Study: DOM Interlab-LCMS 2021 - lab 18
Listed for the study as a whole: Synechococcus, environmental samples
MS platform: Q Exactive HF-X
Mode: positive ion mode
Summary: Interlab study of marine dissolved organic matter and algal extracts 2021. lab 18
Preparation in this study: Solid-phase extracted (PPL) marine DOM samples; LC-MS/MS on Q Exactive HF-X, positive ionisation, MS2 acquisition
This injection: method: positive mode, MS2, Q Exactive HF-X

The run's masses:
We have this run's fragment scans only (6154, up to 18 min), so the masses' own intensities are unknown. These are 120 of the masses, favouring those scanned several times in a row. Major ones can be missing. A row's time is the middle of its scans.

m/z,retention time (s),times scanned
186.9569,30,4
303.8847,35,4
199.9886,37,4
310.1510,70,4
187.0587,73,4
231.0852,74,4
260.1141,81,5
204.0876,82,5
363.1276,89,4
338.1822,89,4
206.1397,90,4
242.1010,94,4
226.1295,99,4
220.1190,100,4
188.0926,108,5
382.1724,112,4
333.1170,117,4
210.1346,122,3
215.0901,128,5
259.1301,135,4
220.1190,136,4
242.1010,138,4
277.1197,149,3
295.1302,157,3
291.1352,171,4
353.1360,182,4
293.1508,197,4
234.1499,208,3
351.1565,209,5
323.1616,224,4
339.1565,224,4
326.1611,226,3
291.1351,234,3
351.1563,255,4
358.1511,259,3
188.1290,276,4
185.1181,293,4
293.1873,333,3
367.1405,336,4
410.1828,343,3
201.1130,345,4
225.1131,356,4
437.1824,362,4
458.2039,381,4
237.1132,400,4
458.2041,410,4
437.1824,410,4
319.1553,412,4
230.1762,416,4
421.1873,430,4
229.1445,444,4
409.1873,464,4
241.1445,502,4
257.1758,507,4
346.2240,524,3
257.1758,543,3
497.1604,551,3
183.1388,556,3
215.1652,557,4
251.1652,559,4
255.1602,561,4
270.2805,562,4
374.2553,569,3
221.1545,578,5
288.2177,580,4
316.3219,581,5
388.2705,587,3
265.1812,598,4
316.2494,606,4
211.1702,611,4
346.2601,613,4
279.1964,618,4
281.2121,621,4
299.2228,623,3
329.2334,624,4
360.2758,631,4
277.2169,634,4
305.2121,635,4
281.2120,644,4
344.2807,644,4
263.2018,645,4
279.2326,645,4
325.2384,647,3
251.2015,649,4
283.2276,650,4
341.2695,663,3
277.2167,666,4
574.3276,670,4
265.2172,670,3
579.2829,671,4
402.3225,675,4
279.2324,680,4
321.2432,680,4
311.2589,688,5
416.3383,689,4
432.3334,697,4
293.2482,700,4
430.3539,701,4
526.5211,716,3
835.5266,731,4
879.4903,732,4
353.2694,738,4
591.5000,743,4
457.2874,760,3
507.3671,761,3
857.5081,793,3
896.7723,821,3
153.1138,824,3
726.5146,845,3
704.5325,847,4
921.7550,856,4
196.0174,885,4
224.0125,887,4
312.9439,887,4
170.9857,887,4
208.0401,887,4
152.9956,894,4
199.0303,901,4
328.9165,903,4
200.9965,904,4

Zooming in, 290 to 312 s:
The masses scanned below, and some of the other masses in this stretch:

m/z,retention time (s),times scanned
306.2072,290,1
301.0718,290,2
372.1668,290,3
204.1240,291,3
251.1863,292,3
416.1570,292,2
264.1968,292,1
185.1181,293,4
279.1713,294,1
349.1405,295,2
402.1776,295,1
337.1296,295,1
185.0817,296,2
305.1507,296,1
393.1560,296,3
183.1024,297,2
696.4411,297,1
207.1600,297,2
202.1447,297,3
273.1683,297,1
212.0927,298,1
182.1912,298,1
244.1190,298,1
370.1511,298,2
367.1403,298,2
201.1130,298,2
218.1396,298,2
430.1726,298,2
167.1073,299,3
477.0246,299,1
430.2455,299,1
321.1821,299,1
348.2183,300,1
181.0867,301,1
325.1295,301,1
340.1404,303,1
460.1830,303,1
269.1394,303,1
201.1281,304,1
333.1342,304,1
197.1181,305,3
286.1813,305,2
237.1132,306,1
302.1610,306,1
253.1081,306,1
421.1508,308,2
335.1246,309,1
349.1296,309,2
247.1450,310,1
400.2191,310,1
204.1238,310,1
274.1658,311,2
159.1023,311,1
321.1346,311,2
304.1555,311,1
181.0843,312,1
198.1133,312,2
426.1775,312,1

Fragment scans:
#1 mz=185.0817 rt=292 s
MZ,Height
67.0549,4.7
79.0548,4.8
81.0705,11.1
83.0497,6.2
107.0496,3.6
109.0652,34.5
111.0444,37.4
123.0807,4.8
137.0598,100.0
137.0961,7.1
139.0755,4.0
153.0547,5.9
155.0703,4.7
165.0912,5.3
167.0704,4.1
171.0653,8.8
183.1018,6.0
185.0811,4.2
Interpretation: C9H13O4+; most likely C9H12O4 as [M+H]+. No structure assigned.
Fragment ions:
- m/z 67.0549 C5H7+
- m/z 79.0548 C6H7+
- m/z 81.0705 C6H9+
- m/z 83.0497 C5H7O+
- m/z 109.0652 C7H9O+ loss of C2H4O3
- m/z 111.0444 C6H7O2+ loss of C3H6O2
- m/z 123.0807 C8H11O+ loss of CH2O3
- m/z 137.0598 C8H9O2+ loss of CH4O2
- m/z 139.0755 C8H11O2+ loss of CH2O2
- m/z 153.0547 C8H9O3+ loss of CH4O
- m/z 155.0703 C8H11O3+ loss of CH2O
- m/z 167.0704 C9H11O3+ loss of H2O
- m/z 171.0653 C8H11O4+ loss of CH2
- m/z 185.0811 C9H13O4+ precursor

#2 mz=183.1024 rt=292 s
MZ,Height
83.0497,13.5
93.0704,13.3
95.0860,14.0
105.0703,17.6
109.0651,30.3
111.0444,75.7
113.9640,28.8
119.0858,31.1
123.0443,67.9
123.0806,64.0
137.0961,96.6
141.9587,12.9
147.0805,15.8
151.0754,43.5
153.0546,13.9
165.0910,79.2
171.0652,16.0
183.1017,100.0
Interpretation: Composition C10H15O3+; not identified further.
Fragment ions:
- m/z 83.0497 C5H7O+
- m/z 93.0704 C7H9+ loss of C3H6O3
- m/z 95.0860 C7H11+ loss of C3H4O3
- m/z 105.0703 C8H9+ loss of C2H6O3
- m/z 109.0651 C7H9O+ loss of C3H6O2
- m/z 111.0444 C6H7O2+ loss of C4H8O
- m/z 119.0858 C9H11+ loss of CH2O2 + H2O
- m/z 123.0443 C7H7O2+ loss of C3H8O
- m/z 123.0806 C8H11O+ loss of C2H4O2
- m/z 137.0961 C9H13O+ loss of CH2O2
- m/z 147.0805 C10H11O+ loss of 2 H2O
- m/z 151.0754 C9H11O2+ loss of CH4O
- m/z 153.0546 C8H9O3+ loss of C2H6
- m/z 165.0910 C10H13O2+ loss of H2O
- m/z 183.1017 C10H15O3+ precursor

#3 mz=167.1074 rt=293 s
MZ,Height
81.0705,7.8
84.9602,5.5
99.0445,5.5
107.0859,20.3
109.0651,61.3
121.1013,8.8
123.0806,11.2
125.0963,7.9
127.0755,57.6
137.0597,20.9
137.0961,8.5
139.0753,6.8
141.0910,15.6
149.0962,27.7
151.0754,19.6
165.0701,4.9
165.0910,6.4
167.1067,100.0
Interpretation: Composition C10H15O2+; not identified further.
Fragment ions:
- m/z 81.0705 C6H9+ loss of C4H6O2
- m/z 99.0445 C5H7O2+ loss of C5H8
- m/z 107.0859 C8H11+ loss of C2H4O2
- m/z 109.0651 C7H9O+ loss of C3H6O
- m/z 123.0806 C8H11O+ loss of C2H4O
- m/z 125.0963 C8H13O+ loss of C2H2O
- m/z 127.0755 C7H11O2+ loss of C3H4
- m/z 137.0597 C8H9O2+ loss of C2H6
- m/z 137.0961 C9H13O+ loss of CH2O
- m/z 139.0753 C8H11O2+ loss of C2H4
- m/z 141.0910 C8H13O2+ loss of C2H2
- m/z 149.0962 C10H13O+ loss of H2O
- m/z 151.0754 C9H11O2+ loss of CH4
- m/z 167.1067 C10H15O2+ precursor

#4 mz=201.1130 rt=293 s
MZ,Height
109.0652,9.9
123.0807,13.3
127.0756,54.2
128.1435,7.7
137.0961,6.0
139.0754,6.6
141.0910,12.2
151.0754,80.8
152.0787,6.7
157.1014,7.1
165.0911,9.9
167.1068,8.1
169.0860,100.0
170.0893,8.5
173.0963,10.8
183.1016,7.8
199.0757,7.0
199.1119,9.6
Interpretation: Composition C10H17O4+; not identified further.
Fragment ions:
- m/z 109.0652 C7H9O+ loss of C3H8O3
- m/z 123.0807 C8H11O+ loss of C2H6O3
- m/z 127.0756 C7H11O2+ loss of C3H6O2
- m/z 137.0961 C9H13O+ loss of CH2O2 + H2O
- m/z 139.0754 C8H11O2+ loss of C2H6O2
- m/z 141.0910 C8H13O2+ loss of C2H4O2
- m/z 151.0754 C9H11O2+
- m/z 165.0911 C10H13O2+ loss of 2 H2O
- m/z 169.0860 C9H13O3+ loss of CH4O
- m/z 183.1016 C10H15O3+ loss of H2O

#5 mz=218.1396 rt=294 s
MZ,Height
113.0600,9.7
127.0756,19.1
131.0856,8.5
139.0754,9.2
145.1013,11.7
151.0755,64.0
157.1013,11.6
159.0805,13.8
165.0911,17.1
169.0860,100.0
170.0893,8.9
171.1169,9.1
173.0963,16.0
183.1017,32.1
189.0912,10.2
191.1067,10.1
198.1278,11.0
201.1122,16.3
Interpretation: Composition C10H20NO4+; not identified further.
Fragment ions:
- m/z 113.0600 C6H9O2+
- m/z 127.0756 C7H11O2+ loss of C3H9NO2
- m/z 139.0754 C8H11O2+
- m/z 151.0755 C9H11O2+
- m/z 165.0911 C10H13O2+ loss of 2 H2O + NH3
- m/z 169.0860 C9H13O3+
- m/z 183.1017 C10H15O3+ loss of H2O + NH3
- m/z 201.1122 C10H17O4+ loss of NH3

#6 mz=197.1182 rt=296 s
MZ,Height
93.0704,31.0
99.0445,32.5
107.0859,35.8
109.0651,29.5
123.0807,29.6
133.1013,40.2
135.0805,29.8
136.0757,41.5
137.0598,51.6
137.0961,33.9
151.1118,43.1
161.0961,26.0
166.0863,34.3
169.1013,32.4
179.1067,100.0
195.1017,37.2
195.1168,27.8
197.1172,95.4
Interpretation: Composition C11H17O3+; not identified further.
Fragment ions:
- m/z 93.0704 C7H9+
- m/z 99.0445 C5H7O2+ loss of C6H10O
- m/z 107.0859 C8H11+ loss of C3H6O3
- m/z 109.0651 C7H9O+ loss of C4H8O2
- m/z 123.0807 C8H11O+ loss of C3H6O2
- m/z 133.1013 C10H13+ loss of CH2O2 + H2O
- m/z 135.0805 C9H11O+ loss of C2H6O2
- m/z 137.0598 C8H9O2+ loss of C3H8O
- m/z 137.0961 C9H13O+ loss of C2H4O2
- m/z 151.1118 C10H15O+ loss of CH2O2
- m/z 161.0961 C11H13O+ loss of 2 H2O
- m/z 179.1067 C11H15O2+ loss of H2O
- m/z 197.1172 C11H17O3+ precursor

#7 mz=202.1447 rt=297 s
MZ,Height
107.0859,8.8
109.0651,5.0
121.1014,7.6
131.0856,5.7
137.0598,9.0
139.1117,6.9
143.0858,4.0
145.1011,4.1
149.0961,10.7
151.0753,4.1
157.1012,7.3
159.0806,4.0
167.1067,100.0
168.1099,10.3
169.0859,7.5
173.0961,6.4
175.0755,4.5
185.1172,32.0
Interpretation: C10H20NO3+; most likely C10H16O3 as [M+NH4]+. No structure assigned.
Fragment ions:
- m/z 107.0859 C8H11+
- m/z 109.0651 C7H9O+
- m/z 131.0856 C10H11+
- m/z 139.1117 C9H15O+ loss of CH5NO2
- m/z 149.0961 C10H13O+ loss of 2 H2O + NH3
- m/z 167.1067 C10H15O2+ loss of H2O + NH3
- m/z 185.1172 C10H17O3+ loss of NH3

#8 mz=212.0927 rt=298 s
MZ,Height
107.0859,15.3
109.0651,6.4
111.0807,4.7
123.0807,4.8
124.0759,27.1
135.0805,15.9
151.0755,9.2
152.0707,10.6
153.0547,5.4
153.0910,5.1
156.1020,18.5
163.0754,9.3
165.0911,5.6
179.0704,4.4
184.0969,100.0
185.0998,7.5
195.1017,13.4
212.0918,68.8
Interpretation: Composition C10H14NO4+; not identified further.
Fragment ions:
- m/z 107.0859 C8H11+
- m/z 109.0651 C7H9O+
- m/z 111.0807 C7H11O+
- m/z 123.0807 C8H11O+ loss of C2H3NO3
- m/z 124.0759 C7H10NO+ loss of C3H4O3
- m/z 135.0805 C9H11O+ loss of CH3NO3
- m/z 151.0755 C9H11O2+ loss of CH3NO2
- m/z 152.0707 C8H10NO2+ loss of C2H4O2
- m/z 153.0547 C8H9O3+ loss of C2H5NO
- m/z 153.0910 C9H13O2+ loss of CHNO2
- m/z 156.1020 C8H14NO2+ loss of C2O2
- m/z 184.0969 C9H14NO3+ loss of CO
- m/z 212.0918 C10H14NO4+ precursor

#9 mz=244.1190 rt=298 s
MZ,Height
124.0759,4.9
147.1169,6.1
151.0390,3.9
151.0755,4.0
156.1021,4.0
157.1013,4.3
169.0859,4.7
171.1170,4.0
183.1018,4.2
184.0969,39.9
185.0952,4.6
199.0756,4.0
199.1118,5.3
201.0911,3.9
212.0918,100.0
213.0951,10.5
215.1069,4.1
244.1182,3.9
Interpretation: C11H18NO5+; most likely C11H17NO5 as [M+H]+. No structure assigned.
Fragment ions:
- m/z 124.0759 C7H10NO+
- m/z 169.0859 C9H13O3+ loss of C2H5NO2
- m/z 183.1018 C10H15O3+ loss of CH3NO2
- m/z 184.0969 C9H14NO3+ loss of C2H4O2
- m/z 212.0918 C10H14NO4+ loss of CH4O
- m/z 244.1182 C11H18NO5+ precursor

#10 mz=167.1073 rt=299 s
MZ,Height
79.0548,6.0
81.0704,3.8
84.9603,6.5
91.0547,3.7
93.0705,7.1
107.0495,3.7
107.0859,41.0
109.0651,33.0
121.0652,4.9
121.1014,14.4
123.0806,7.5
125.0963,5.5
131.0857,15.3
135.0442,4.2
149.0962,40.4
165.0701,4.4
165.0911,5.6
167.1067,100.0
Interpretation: Composition C10H15O2+; not identified further.
Fragment ions:
- m/z 79.0548 C6H7+ loss of C4H8O2
- m/z 81.0704 C6H9+ loss of C4H6O2
- m/z 91.0547 C7H7+ loss of C3H8O2
- m/z 93.0705 C7H9+ loss of C3H6O2
- m/z 107.0495 C7H7O+ loss of C3H8O
- m/z 107.0859 C8H11+ loss of C2H4O2
- m/z 109.0651 C7H9O+ loss of C3H6O
- m/z 121.0652 C8H9O+ loss of C2H6O
- m/z 123.0806 C8H11O+ loss of C2H4O
- m/z 125.0963 C8H13O+ loss of C2H2O
- m/z 131.0857 C10H11+ loss of 2 H2O
- m/z 149.0962 C10H13O+ loss of H2O
- m/z 167.1067 C10H15O2+ precursor

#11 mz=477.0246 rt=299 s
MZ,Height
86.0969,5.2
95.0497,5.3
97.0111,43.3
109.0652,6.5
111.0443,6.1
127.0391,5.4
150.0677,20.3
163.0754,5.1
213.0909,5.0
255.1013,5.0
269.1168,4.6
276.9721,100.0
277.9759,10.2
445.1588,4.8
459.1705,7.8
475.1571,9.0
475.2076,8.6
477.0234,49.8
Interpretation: Fragments with one fitting formula: 109.0652 C7H9O+, 95.0497 C6H7O+, 86.0969 C5H12N+.

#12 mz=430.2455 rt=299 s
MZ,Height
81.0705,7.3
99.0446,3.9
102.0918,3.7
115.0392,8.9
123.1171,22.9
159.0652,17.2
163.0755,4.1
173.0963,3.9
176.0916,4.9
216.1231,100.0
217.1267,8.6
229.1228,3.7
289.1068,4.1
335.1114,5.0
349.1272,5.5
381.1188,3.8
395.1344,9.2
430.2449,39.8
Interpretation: [M+H]+ of C21H35NO8; a weak lead is COC(=O)CCC(=O)OCCN1C(C)(C)CC(OC(=O)CCC(=O)OC)CC1(C)C or something close to it. Class: Carboxylic acids and derivatives.
Fragment ions:
- m/z 81.0705 C6H9+
- m/z 115.0392 C5H7O3+
- m/z 123.1171 C9H15+
- m/z 159.0652 C7H11O4+
- m/z 163.0755 C10H11O2+
- m/z 176.0916 C7H14NO4+
- m/z 216.1231 C10H18NO4+
- m/z 430.2449 C21H36NO8+ precursor
Possible structures for C21H35NO8 [M+H]+ (probability):
- COC(=O)CCC(=O)OCCN1C(C)(C)CC(OC(=O)CCC(=O)OC)CC1(C)C, p=0.27
- CC1(C)CC(OC(=O)CCCC(=O)O)CC(C)(C)N1CCOC(=O)CCCC(=O)O (in silico), p=0.03
- something else, p=0.70

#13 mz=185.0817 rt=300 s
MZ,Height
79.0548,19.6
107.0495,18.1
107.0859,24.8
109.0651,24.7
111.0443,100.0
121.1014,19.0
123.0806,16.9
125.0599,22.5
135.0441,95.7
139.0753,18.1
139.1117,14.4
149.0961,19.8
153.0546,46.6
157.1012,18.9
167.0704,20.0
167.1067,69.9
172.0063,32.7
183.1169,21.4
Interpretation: Composition C9H13O4+; not identified further.
Fragment ions:
- m/z 79.0548 C6H7+
- m/z 107.0495 C7H7O+ loss of C2H6O3
- m/z 107.0859 C8H11+ loss of CH2O4
- m/z 109.0651 C7H9O+ loss of C2H4O3
- m/z 111.0443 C6H7O2+ loss of C3H6O2
- m/z 123.0806 C8H11O+ loss of CH2O3
- m/z 125.0599 C7H9O2+ loss of C2H4O2
- m/z 135.0441 C8H7O2+
- m/z 139.0753 C8H11O2+ loss of CH2O2
- m/z 153.0546 C8H9O3+ loss of CH4O
- m/z 167.0704 C9H11O3+ loss of H2O

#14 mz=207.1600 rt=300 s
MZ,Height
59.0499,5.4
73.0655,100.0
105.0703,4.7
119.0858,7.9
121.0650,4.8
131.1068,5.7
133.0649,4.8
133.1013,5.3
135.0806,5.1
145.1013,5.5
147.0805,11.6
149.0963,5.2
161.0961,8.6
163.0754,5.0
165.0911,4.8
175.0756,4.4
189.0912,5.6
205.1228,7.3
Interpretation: C10H23O4+; most likely C10H22O4 as [M+H]+. No structure assigned. Class: Organooxygen compounds.
Fragment ions:
- m/z 59.0499 C3H7O+
- m/z 73.0655 C4H9O+
- m/z 105.0703 C8H9+
- m/z 119.0858 C9H11+
- m/z 131.1068 C7H15O2+ loss of C3H8O2
Possible structures for C10H22O4 [M+H]+ (probability):
- COCC(C)OCC(C)OCC(C)O, p=0.23
- 2-[2-(2-methoxypropoxy)propoxy]propan-1-ol, COC(C)COC(C)COC(C)CO, p=0.03
- something else, p=0.74

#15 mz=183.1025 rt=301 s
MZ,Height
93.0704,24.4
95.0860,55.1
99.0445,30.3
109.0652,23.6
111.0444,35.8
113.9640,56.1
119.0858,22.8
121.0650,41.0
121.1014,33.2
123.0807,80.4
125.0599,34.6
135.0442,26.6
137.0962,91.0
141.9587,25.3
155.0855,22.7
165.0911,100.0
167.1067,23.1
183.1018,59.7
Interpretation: C10H15O3+; most likely C10H14O3 as [M+H]+. No structure assigned.
Fragment ions:
- m/z 93.0704 C7H9+ loss of C3H6O3
- m/z 95.0860 C7H11+ loss of C3H4O3
- m/z 99.0445 C5H7O2+ loss of C5H8O
- m/z 109.0652 C7H9O+ loss of C3H6O2
- m/z 111.0444 C6H7O2+ loss of C4H8O
- m/z 119.0858 C9H11+ loss of CH2O2 + H2O
- m/z 121.0650 C8H9O+ loss of C2H6O2
- m/z 123.0807 C8H11O+ loss of C2H4O2
- m/z 125.0599 C7H9O2+ loss of C3H6O
- m/z 135.0442 C8H7O2+
- m/z 137.0962 C9H13O+ loss of CH2O2
- m/z 165.0911 C10H13O2+ loss of H2O
- m/z 183.1018 C10H15O3+ precursor

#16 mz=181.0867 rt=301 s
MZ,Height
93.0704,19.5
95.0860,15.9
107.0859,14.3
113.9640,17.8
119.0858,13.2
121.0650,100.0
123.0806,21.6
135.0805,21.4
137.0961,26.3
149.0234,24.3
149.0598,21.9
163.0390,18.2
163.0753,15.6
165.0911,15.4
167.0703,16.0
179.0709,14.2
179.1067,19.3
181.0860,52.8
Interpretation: Composition C10H13O3+; not identified further.
Fragment ions:
- m/z 93.0704 C7H9+ loss of C3H4O3
- m/z 95.0860 C7H11+ loss of C3H2O3
- m/z 107.0859 C8H11+ loss of C2H2O3
- m/z 119.0858 C9H11+ loss of CH2O3
- m/z 121.0650 C8H9O+ loss of C2H4O2
- m/z 123.0806 C8H11O+ loss of C2H2O2
- m/z 135.0805 C9H11O+ loss of CH2O2
- m/z 137.0961 C9H13O+ loss of CO2
- m/z 149.0598 C9H9O2+ loss of CH4O
- m/z 163.0753 C10H11O2+ loss of H2O
- m/z 167.0703 C9H11O3+ loss of CH2
- m/z 181.0860 C10H13O3+ precursor

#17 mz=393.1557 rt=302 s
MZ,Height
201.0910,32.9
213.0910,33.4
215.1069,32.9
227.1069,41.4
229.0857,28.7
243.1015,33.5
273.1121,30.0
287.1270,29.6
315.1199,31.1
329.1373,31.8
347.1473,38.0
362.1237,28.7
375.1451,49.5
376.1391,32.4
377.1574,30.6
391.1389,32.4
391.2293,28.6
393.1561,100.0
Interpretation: Composition C20H25O8+; not identified further.
Fragment ions:
- m/z 201.0910 C13H13O2+
- m/z 213.0910 C14H13O2+
- m/z 215.1069 C14H15O2+
- m/z 227.1069 C15H15O2+
- m/z 229.0857 C14H13O3+
- m/z 243.1015 C15H15O3+
- m/z 273.1121 C16H17O4+
- m/z 287.1270 C17H19O4+
- m/z 329.1373 C19H21O5+ loss of CH2O2 + H2O
- m/z 375.1451 C20H23O7+ loss of H2O
- m/z 393.1561 C20H25O8+ precursor

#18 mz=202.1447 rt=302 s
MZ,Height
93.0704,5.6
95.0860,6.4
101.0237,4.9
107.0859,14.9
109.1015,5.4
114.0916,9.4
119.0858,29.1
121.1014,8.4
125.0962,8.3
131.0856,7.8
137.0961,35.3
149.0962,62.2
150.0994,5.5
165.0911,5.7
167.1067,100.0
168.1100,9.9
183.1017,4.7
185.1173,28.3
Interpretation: C10H20NO3+; most likely C10H16O3 as [M+NH4]+. No structure assigned.
Fragment ions:
- m/z 93.0704 C7H9+
- m/z 95.0860 C7H11+
- m/z 101.0237 C4H5O3+
- m/z 107.0859 C8H11+
- m/z 109.1015 C8H13+ loss of C2H7NO3
- m/z 119.0858 C9H11+
- m/z 125.0962 C8H13O+ loss of C2H7NO2
- m/z 131.0856 C10H11+
- m/z 137.0961 C9H13O+
- m/z 149.0962 C10H13O+ loss of 2 H2O + NH3
- m/z 167.1067 C10H15O2+ loss of H2O + NH3
- m/z 185.1173 C10H17O3+ loss of NH3

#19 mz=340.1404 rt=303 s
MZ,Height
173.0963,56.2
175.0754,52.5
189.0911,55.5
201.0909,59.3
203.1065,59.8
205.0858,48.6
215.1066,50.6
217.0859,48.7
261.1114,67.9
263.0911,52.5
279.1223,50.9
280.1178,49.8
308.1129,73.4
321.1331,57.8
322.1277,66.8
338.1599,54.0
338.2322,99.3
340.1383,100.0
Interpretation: Composition C16H22NO7+; not identified further.
Fragment ions:
- m/z 173.0963 C12H13O+
- m/z 175.0754 C11H11O2+
- m/z 189.0911 C12H13O2+
- m/z 201.0909 C13H13O2+
- m/z 203.1065 C13H15O2+
- m/z 205.0858 C12H13O3+
- m/z 215.1066 C14H15O2+
- m/z 217.0859 C13H13O3+
- m/z 261.1114 C15H17O4+ loss of CH5NO3
- m/z 263.0911 C14H15O5+ loss of C2H7NO2
- m/z 279.1223 C15H19O5+ loss of CH3NO2
- m/z 280.1178 C14H18NO5+ loss of C2H4O2
- m/z 308.1129 C15H18NO6+ loss of CH4O
- m/z 322.1277 C16H20NO6+ loss of H2O
- m/z 340.1383 C16H22NO7+ precursor

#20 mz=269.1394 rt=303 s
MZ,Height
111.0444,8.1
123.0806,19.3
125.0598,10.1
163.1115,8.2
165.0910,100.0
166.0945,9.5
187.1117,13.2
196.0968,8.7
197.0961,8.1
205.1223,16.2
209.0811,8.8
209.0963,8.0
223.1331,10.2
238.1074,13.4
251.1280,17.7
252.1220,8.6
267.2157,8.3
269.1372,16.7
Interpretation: Composition C14H21O5+; not identified further.
Fragment ions:
- m/z 111.0444 C6H7O2+
- m/z 123.0806 C8H11O+
- m/z 125.0598 C7H9O2+
- m/z 163.1115 C11H15O+
- m/z 165.0910 C10H13O2+
- m/z 187.1117 C13H15O+
- m/z 197.0961 C14H13O+
- m/z 205.1223 C13H17O2+ loss of CH2O2 + H2O
- m/z 209.0811 C11H13O4+ loss of C3H8O
- m/z 223.1331 C13H19O3+ loss of CH2O2
- m/z 251.1280 C14H19O4+ loss of H2O
- m/z 269.1372 C14H21O5+ precursor

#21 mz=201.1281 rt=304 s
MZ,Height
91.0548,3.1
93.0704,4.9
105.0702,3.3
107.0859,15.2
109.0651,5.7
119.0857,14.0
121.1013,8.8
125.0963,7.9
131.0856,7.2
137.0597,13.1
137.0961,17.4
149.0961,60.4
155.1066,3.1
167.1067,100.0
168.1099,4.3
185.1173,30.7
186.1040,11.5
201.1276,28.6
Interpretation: Tentative composition C14H17O+. This spectrum alone may not be enough to confirm it.

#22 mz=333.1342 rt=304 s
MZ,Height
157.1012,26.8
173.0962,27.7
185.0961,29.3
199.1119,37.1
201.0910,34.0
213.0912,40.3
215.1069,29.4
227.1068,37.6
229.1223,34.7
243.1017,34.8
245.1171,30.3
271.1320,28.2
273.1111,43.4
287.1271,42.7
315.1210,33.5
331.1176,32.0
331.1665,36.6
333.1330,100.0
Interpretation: C18H21O6+; most likely C18H20O6 as [M+H]+. No structure assigned.
Fragment ions:
- m/z 157.1012 C12H13+
- m/z 173.0962 C12H13O+
- m/z 185.0961 C13H13O+
- m/z 199.1119 C14H15O+
- m/z 201.0910 C13H13O2+
- m/z 213.0912 C14H13O2+
- m/z 215.1069 C14H15O2+
- m/z 227.1068 C15H15O2+
- m/z 229.1223 C15H17O2+
- m/z 243.1017 C15H15O3+ loss of C3H6O3
- m/z 245.1171 C15H17O3+ loss of C3H4O3
- m/z 271.1320 C17H19O3+ loss of CH2O3
- m/z 287.1271 C17H19O4+ loss of CH2O2
- m/z 333.1330 C18H21O6+ precursor

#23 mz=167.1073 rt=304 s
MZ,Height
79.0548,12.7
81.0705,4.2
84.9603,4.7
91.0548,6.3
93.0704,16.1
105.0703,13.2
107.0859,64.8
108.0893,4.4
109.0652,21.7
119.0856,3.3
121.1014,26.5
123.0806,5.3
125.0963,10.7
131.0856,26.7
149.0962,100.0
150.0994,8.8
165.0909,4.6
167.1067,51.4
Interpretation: Composition C10H15O2+; not identified further.
Fragment ions:
- m/z 79.0548 C6H7+ loss of C4H8O2
- m/z 81.0705 C6H9+ loss of C4H6O2
- m/z 91.0548 C7H7+ loss of C3H8O2
- m/z 93.0704 C7H9+ loss of C3H6O2
- m/z 105.0703 C8H9+ loss of C2H6O2
- m/z 107.0859 C8H11+ loss of C2H4O2
- m/z 109.0652 C7H9O+ loss of C3H6O
- m/z 123.0806 C8H11O+ loss of C2H4O
- m/z 125.0963 C8H13O+ loss of C2H2O
- m/z 131.0856 C10H11+ loss of 2 H2O
- m/z 149.0962 C10H13O+ loss of H2O
- m/z 167.1067 C10H15O2+ precursor

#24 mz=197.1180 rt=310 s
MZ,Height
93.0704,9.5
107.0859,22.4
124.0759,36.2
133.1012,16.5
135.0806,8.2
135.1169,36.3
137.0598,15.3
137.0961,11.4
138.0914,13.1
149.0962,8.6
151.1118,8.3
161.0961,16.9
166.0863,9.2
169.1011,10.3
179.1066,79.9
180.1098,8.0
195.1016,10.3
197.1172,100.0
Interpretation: Likely Loliolide, CC1(C)CC(O)CC2(C)OC(=O)C=C12 or a close isomer (C11H16O3, [M+H]+).
Fragment ions:
- m/z 93.0704 C7H9+
- m/z 107.0859 C8H11+ loss of C3H6O3
- m/z 133.1012 C10H13+ loss of CH2O2 + H2O
- m/z 135.0806 C9H11O+ loss of C2H6O2
- m/z 135.1169 C10H15+ loss of CH2O3
- m/z 137.0598 C8H9O2+ loss of C3H8O
- m/z 137.0961 C9H13O+ loss of C2H4O2
- m/z 149.0962 C10H13O+ loss of CH4O2
- m/z 151.1118 C10H15O+ loss of CH2O2
- m/z 161.0961 C11H13O+ loss of 2 H2O
- m/z 179.1066 C11H15O2+ loss of H2O
- m/z 197.1172 C11H17O3+ precursor
Possible structures for C11H16O3 [M+H]+ (probability):
- Loliolide, CC1(C)CC(O)CC2(C)OC(=O)C=C12, p=0.47
- CCC=CC1=C(CC(C)O)C(=O)OC1 (in silico), p=0.05
- CC(C)(O)C1C2CC3OC(=O)C1C3C2, p=0.04
- something else, p=0.44

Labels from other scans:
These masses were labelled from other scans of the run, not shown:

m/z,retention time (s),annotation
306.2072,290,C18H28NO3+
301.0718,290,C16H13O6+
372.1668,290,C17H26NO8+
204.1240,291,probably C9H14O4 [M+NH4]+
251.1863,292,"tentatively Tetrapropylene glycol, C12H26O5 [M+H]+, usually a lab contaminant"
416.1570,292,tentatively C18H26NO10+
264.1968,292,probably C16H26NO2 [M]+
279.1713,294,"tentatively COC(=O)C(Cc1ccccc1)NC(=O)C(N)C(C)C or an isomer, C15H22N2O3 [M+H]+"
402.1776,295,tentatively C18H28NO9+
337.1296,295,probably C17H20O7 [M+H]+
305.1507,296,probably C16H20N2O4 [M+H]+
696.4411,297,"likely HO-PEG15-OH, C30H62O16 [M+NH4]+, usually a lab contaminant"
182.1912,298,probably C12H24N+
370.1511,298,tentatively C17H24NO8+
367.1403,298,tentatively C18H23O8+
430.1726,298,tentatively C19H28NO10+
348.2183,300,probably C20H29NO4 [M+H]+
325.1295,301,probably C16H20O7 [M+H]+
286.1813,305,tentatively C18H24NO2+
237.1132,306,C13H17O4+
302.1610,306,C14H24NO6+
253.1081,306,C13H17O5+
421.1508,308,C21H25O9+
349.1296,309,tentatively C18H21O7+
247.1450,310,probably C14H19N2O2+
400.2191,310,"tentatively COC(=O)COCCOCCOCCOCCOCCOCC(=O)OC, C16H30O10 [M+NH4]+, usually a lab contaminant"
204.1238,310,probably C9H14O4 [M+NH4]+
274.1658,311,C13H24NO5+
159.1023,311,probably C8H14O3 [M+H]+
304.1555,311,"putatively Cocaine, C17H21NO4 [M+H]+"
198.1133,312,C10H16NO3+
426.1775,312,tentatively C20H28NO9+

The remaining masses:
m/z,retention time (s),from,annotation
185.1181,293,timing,probably [M+H]+ of the molecule that gives 202.1447 (C10H16O3)
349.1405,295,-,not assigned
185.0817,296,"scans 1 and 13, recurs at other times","probably C9H12O4 [M+H]+ (perhaps background, or a peak's tail)"
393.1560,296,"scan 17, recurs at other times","C20H25O8+ (perhaps background, or a peak's tail)"
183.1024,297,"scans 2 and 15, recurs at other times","probably C10H14O3 [M+H]+ (perhaps background, or a peak's tail)"
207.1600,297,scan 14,probably C10H22O4 [M+H]+
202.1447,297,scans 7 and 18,probably C10H16O3 [M+NH4]+
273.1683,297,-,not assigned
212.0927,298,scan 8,C10H14NO4+
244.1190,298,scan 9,probably C11H17NO5 [M+H]+
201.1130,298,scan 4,C10H17O4+
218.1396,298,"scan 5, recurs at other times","C10H20NO4+ (perhaps background, or a peak's tail)"
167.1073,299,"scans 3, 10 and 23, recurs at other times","C10H15O2+ (perhaps background, or a peak's tail)"
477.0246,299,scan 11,not assigned
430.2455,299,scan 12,"tentatively COC(=O)CCC(=O)OCCN1C(C)(C)CC(OC(=O)CCC(=O)OC)CC1(C)C or an isomer, C21H35NO8 [M+H]+, usually a lab contaminant"
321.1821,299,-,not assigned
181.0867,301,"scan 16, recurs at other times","C10H13O3+ (perhaps background, or a peak's tail)"
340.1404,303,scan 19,C16H22NO7+
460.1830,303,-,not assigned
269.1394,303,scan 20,C14H21O5+
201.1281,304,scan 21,tentatively C14H17O+
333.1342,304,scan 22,probably C18H20O6 [M+H]+
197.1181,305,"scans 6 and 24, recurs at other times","likely Loliolide or an isomer, C11H16O3 [M+H]+ (perhaps background, or a peak's tail)"
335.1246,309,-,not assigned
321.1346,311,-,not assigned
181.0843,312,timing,probably [M+Na]+ of the molecule that gives 159.1023 (C8H14O3)

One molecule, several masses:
- At 297 s, 2 masses probably come from one molecule, C10H16O3: 202.1447 [M+NH4]+ and 185.1181 [M+H]+.
- At 311 s, 2 masses probably come from one molecule, C8H14O3: 159.1023 [M+H]+ and 181.0843 [M+Na]+.